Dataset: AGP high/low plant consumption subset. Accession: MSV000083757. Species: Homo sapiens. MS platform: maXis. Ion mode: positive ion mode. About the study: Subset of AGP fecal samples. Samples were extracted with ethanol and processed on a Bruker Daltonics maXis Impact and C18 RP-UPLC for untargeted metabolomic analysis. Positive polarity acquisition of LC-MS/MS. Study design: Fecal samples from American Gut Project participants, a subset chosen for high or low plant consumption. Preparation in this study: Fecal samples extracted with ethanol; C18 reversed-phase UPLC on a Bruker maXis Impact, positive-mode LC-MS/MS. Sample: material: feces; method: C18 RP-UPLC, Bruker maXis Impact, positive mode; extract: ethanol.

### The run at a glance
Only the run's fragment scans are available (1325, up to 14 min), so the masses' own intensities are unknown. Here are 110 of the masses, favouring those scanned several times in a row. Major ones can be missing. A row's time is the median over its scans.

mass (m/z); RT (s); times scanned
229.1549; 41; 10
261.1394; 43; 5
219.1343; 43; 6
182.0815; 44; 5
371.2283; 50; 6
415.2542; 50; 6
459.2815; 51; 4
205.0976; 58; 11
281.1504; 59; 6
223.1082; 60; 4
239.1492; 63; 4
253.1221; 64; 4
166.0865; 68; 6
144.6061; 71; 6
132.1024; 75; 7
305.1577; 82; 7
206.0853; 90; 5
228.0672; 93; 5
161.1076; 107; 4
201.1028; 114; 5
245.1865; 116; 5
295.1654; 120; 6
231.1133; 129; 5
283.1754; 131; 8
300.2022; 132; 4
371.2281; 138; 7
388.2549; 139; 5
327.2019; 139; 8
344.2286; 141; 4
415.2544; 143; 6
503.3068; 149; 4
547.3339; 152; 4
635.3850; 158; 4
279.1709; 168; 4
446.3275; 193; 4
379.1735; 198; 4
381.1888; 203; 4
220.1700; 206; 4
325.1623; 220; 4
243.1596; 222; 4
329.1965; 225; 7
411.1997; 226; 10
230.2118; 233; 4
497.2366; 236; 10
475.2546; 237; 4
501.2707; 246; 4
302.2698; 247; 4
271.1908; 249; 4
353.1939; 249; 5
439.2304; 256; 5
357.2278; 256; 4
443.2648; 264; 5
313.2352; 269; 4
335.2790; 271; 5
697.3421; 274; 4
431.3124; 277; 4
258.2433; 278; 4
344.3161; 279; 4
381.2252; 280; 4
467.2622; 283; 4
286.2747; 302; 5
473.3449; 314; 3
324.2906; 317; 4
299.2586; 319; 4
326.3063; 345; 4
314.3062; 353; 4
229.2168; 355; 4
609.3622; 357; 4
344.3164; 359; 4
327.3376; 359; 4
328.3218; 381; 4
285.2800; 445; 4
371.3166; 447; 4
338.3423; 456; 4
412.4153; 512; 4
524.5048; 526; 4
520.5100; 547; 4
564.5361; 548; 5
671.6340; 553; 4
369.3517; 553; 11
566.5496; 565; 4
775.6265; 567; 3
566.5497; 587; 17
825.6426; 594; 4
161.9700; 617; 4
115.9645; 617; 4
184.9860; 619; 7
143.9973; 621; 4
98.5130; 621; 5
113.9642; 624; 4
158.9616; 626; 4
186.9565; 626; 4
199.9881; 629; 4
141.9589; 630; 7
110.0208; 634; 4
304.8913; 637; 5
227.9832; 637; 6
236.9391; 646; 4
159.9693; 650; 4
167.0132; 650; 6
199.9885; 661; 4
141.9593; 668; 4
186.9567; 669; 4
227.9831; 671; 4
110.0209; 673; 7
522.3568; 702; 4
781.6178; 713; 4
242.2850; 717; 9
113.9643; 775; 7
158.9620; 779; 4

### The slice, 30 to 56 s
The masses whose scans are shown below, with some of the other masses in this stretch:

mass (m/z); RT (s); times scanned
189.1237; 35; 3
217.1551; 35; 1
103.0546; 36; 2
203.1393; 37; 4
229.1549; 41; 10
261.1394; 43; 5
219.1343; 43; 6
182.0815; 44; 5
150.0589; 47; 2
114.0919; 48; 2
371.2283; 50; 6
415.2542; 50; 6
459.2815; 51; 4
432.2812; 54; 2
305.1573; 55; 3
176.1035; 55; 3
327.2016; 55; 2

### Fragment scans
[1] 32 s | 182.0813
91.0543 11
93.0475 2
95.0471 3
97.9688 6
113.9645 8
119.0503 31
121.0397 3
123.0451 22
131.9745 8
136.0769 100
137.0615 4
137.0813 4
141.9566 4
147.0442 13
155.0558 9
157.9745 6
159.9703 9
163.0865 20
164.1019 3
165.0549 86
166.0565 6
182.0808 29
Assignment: Best ion formula, uncertain: C9H12NO3+. This spectrum alone may not be enough to confirm it. Estimated probability 0.66.
Peak formulas, by exact mass: 182.0808 precursor; 165.0549 C9H9O3+; 147.0442 C9H7O2+; 136.0769 C8H10NO+; 123.0451 C7H7O2+; 119.0503 C8H7O+; 91.0543 C7H7+

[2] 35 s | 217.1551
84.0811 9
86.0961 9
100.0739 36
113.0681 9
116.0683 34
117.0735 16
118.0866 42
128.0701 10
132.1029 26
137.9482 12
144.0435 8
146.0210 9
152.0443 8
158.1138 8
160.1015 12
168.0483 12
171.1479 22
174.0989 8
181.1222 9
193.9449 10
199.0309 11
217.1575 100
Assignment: Best ion formula, uncertain: C10H21N2O3+.

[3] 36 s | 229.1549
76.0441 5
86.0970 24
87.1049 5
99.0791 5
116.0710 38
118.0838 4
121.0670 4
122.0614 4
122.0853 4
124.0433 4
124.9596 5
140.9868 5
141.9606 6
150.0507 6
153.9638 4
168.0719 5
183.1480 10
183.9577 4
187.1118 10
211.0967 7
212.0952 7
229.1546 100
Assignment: Ion C11H21N2O3+, likely [M+H]+ of C11H20N2O3; structure open.

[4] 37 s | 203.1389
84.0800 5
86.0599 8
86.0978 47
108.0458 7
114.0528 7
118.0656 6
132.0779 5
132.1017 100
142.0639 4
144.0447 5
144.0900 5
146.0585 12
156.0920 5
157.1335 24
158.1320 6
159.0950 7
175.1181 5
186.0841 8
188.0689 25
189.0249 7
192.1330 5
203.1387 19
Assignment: [M+H]+ of C9H18N2O3; a weak lead is Ala-Leu, CC(C)CC(NC(=O)C(C)N)C(=O)O or something close to it. Estimated probability 0.56. Class: Carboxylic acids and derivatives.
Peak formulas, by exact mass: 203.1387 precursor; 157.1335 C8H17N2O+; 132.1017 C6H14NO2+; 118.0656 C8H8N+; 86.0599 C4H8NO+; 84.0800 C5H10N+

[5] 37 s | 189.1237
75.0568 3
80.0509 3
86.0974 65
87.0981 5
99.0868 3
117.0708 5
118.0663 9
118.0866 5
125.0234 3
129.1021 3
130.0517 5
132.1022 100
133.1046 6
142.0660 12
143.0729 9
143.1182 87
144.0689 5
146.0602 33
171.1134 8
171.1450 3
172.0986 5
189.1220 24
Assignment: Ion C8H17N2O3+, likely [M+H]+ of C8H16N2O3; structure open. This spectrum alone may not be enough to confirm it. Estimated probability 0.70.
Peak formulas, by exact mass: 189.1220 precursor; 171.1134 C8H15N2O2+; 143.1182 C7H15N2O+; 132.1022 C6H14NO2+; 118.0866 C5H12NO2+; 118.0663 C8H8N+; 86.0974 C5H12N+
Ranked candidates for C8H16N2O3 [M+H]+: Gly-Ile, CCC(C)C(NC(=O)CN)C(=O)O (0.12); not listed (0.88)

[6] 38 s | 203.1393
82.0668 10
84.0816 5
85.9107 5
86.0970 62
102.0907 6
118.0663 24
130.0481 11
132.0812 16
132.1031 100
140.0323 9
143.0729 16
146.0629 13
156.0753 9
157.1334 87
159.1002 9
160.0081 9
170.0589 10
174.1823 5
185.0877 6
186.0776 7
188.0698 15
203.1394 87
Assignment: Ion C9H19N2O3+, likely [M+H]+ of C9H18N2O3; structure open. Estimated probability 0.98.
Peak formulas, by exact mass: 203.1394 precursor; 157.1334 C8H17N2O+; 132.1031 C6H14NO2+; 132.0812 C9H10N+; 118.0663 C8H8N+; 102.0907 C5H12NO+; 86.0970 C5H12N+; 84.0816 C5H10N+
Ranked candidates for C9H18N2O3 [M+H]+: Ala-Ile, CCC(C)C(NC(=O)C(C)N)C(=O)O (0.32); Ala-Leu, CC(C)CC(NC(=O)C(C)N)C(=O)O (0.17); 2-(ethylcarbamoylamino)-3-methylpentanoic acid, CCNC(=O)NC(C(=O)O)C(C)CC (0.03); not listed (0.48)

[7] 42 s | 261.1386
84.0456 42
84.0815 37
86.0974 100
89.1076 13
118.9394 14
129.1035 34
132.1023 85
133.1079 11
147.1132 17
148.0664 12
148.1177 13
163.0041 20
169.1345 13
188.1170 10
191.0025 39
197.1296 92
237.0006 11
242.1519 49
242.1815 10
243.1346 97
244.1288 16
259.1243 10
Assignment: Small ions: 169.1345 C9H17N2O+, 147.1132 C6H15N2O2+, 132.1023 C6H14NO2+, 89.1076 C4H13N2+, 84.0815 C5H10N+. No formula scored well. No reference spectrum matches.

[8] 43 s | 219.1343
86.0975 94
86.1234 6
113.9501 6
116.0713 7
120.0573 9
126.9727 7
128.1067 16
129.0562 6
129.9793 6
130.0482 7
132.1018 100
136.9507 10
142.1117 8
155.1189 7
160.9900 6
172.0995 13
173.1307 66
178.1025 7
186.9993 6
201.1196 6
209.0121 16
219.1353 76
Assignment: [M+H]+ of C9H18N2O4; a weak lead is Serylleucine, CC(C)CC(NC(=O)C(N)CO)C(=O)O or something close to it. Estimated probability 0.52. Class: Carboxylic acids and derivatives. A better scan would help confirm this.
Peak formulas, by exact mass: 219.1353 precursor; 155.1189 C8H15N2O+; 132.1018 C6H14NO2+; 128.1067 C7H14NO+; 116.0713 C5H10NO2+; 86.0975 C5H12N+
Ranked candidates for C9H18N2O4 [M+H]+: Serylleucine, CC(C)CC(NC(=O)C(N)CO)C(=O)O (0.31); CC(C)CC(NC(=O)C(O)CN)C(=O)O (0.09); Ser-Ile, CCC(C)C(NC(=O)C(N)CO)C(=O)O (0.04); not listed (0.56)

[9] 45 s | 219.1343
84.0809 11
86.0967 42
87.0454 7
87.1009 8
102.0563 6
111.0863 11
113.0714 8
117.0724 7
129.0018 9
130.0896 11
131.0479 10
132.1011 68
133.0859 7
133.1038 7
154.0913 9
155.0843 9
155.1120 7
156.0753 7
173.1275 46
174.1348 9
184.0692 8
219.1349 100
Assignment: Composition C9H19N2O4+; not identified further.

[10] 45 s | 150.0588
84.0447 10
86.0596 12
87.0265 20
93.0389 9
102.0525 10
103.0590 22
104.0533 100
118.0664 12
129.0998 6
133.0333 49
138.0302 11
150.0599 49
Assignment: [M+H]+ of C5H11NO2S; best candidate, uncertain: Methionine, CSCCC(N)C(=O)O. Estimated probability 0.56. Class: Carboxylic acids and derivatives.
Peak formulas, by exact mass: 150.0599 precursor; 104.0533 C4H10NS+; 87.0265 C4H7S+; 86.0596 C4H8NO+; 84.0447 C4H6NO+
Ranked candidates for C5H11NO2S [M+H]+: Methionine, CSCCC(N)C(=O)O (0.56); not listed (0.44)

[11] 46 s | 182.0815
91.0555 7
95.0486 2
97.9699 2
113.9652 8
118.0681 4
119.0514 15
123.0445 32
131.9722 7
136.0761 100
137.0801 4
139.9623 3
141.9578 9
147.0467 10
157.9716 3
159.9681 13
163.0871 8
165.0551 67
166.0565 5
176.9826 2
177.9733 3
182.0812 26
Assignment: C9H11NO3, seen as [M+H]+; assigned to Tyrosine, NC(Cc1ccc(O)cc1)C(=O)O. Estimated probability 0.91. Class: Carboxylic acids and derivatives. A better scan would help confirm this.
Peak formulas, by exact mass: 182.0812 precursor; 165.0551 C9H9O3+; 136.0761 C8H10NO+ tyrosine immonium; 123.0445 C7H7O2+
Ranked candidates for C9H11NO3 [M+H]+: Tyrosine, NC(Cc1ccc(O)cc1)C(=O)O (0.91); not listed (0.09)

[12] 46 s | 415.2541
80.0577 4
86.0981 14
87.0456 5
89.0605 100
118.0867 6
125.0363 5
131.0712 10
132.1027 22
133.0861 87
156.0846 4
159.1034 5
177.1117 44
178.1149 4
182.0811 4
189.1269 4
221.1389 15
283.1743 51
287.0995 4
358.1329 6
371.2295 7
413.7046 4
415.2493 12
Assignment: Small ions: 133.0861 C6H13O3+, 132.1027 C6H14NO2+, 131.0712 C6H11O3+, 118.0867 C5H12NO2+, 89.0605 C4H9O2+. No formula scored well. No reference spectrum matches.

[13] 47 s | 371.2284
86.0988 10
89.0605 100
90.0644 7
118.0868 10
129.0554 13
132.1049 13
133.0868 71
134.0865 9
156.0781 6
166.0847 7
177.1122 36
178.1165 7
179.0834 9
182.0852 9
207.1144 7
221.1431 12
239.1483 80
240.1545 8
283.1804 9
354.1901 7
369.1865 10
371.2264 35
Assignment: Best ion formula, uncertain: C16H35O9+. Estimated probability 0.78.
Peak formulas, by exact mass: 371.2264 precursor; 177.1122 C8H17O4+; 133.0868 C6H13O3+; 129.0554 C6H9O3+; 89.0605 C4H9O2+

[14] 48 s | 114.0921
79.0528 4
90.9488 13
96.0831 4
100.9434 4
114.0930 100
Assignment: Best ion formula, uncertain: C6H12NO+. A better scan would help confirm this.

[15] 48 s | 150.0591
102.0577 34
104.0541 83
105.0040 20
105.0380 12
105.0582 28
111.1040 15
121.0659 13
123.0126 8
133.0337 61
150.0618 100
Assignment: Losses from the precursor: NH3 to 133.0337, CH3NO to 105.0380, CH2O2 to 104.0541. No formula scored well. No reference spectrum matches.

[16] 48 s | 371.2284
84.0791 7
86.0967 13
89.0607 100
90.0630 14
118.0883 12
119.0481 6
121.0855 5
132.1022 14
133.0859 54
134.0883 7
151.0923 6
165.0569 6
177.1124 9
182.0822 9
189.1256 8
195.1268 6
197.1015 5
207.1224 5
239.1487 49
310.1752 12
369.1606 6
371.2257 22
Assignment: Small ions: 132.1022 C6H14NO2+, 86.0967 C5H12N+. No formula scored well. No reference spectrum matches.

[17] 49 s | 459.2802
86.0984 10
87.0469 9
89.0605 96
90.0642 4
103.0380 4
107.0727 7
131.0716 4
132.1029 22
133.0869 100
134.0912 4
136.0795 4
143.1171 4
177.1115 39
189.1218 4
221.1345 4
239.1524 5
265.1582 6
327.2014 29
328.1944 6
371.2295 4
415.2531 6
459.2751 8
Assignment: [M+H]+ of C20H42O11; a weak lead is decaethylene glycol, OCCOCCOCCOCCOCCOCCOCCOCCOCCOCCO or something close to it. Estimated probability 0.69. Class: Organooxygen compounds. A better scan would help confirm this.
Peak formulas, by exact mass: 415.2531 C18H39O10+; 371.2295 C16H35O9+; 327.2014 C14H31O8+; 177.1115 C8H17O4+; 133.0869 C6H13O3+; 89.0605 C4H9O2+
Ranked candidates for C20H42O11 [M+H]+: decaethylene glycol, OCCOCCOCCOCCOCCOCCOCCOCCOCCOCCO (0.46); not listed (0.54)

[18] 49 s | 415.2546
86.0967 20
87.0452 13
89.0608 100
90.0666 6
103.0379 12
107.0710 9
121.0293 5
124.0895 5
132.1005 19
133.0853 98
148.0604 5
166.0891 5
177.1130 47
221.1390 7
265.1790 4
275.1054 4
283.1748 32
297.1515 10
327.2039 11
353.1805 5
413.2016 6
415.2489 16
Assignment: Small ions: 107.0710 C4H11O3+, 86.0967 C5H12N+. No formula scored well. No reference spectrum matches.

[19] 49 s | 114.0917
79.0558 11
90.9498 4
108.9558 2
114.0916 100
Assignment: Best ion formula, uncertain: C6H12NO+.

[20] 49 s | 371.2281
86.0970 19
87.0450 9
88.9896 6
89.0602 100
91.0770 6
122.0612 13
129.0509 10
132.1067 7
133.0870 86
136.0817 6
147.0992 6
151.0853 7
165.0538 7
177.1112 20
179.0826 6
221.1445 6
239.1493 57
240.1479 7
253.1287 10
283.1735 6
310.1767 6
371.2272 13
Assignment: Small ions: 89.0602 C4H9O2+, 86.0970 C5H12N+. No formula scored well. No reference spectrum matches.

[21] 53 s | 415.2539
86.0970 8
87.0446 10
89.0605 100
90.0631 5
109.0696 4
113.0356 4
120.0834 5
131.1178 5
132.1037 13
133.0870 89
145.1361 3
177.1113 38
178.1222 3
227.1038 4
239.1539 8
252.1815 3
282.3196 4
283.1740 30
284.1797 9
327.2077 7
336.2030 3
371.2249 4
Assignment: Likely Nonaethylene glycol, OCCOCCOCCOCCOCCOCCOCCOCCOCCO (C18H38O10, [M+H]+). A better scan would help confirm this. Estimated probability 0.75.
Peak formulas, by exact mass: 133.0870 C6H13O3+ (piece *CCOCCOCCO); 89.0605 C4H9O2+ (piece *CCOCCO); 87.0446 C4H7O2+
Ranked candidates for C18H38O10 [M+H]+: Nonaethylene glycol, OCCOCCOCCOCCOCCOCCOCCOCCOCCO (0.75); COCOCOCCCOCOCCCOCOCCCOCCOCCO (0.04); OCCOCCOCCOCCOCCOCC(O)CCC(CO)(CO)CO (0.03); not listed (0.18)

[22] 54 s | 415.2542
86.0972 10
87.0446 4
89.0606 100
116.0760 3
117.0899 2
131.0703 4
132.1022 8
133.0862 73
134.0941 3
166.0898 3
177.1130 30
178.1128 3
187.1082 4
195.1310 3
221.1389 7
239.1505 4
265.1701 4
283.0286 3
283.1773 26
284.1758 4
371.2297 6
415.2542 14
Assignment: Composition C18H39O10+; not identified further. Estimated probability 0.99. Class: Organooxygen compounds.
Peak formulas, by exact mass: 415.2542 precursor; 371.2297 C16H35O9+; 221.1389 C10H21O5+; 177.1130 C8H17O4+; 133.0862 C6H13O3+; 89.0606 C4H9O2+; 87.0446 C4H7O2+

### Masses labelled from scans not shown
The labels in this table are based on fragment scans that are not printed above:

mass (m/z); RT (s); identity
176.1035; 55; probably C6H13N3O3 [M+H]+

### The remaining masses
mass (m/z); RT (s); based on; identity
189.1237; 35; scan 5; probably C8H16N2O3 [M+H]+
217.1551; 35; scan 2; tentatively C10H21N2O3+
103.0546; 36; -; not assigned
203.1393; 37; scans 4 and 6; tentatively Ala-Leu or an isomer, C9H18N2O3 [M+H]+
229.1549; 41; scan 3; probably C11H20N2O3 [M+H]+
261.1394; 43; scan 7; not assigned
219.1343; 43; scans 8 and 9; tentatively Serylleucine or an isomer, C9H18N2O4 [M+H]+
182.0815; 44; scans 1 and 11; likely Tyrosine, C9H11NO3 [M+H]+
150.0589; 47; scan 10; tentatively Methionine, C5H11NO2S [M+H]+
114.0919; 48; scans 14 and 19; tentatively C6H12NO+
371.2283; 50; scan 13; tentatively C16H35O9+
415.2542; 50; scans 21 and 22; likely Nonaethylene glycol, C18H38O10 [M+H]+, usually a lab contaminant
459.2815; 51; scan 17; tentatively decaethylene glycol or an isomer, C20H42O11 [M+H]+, usually a lab contaminant
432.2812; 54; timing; probably [M+NH4]+ of the molecule that gives 415.2542 (likely Nonaethylene glycol), usually a lab contaminant
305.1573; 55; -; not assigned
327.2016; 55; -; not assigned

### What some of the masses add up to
- At 50 s, 2 masses probably come from one molecule, likely Nonaethylene glycol (C18H38O10), usually a lab contaminant: 415.2542 [M+H]+ and 432.2812 [M+NH4]+.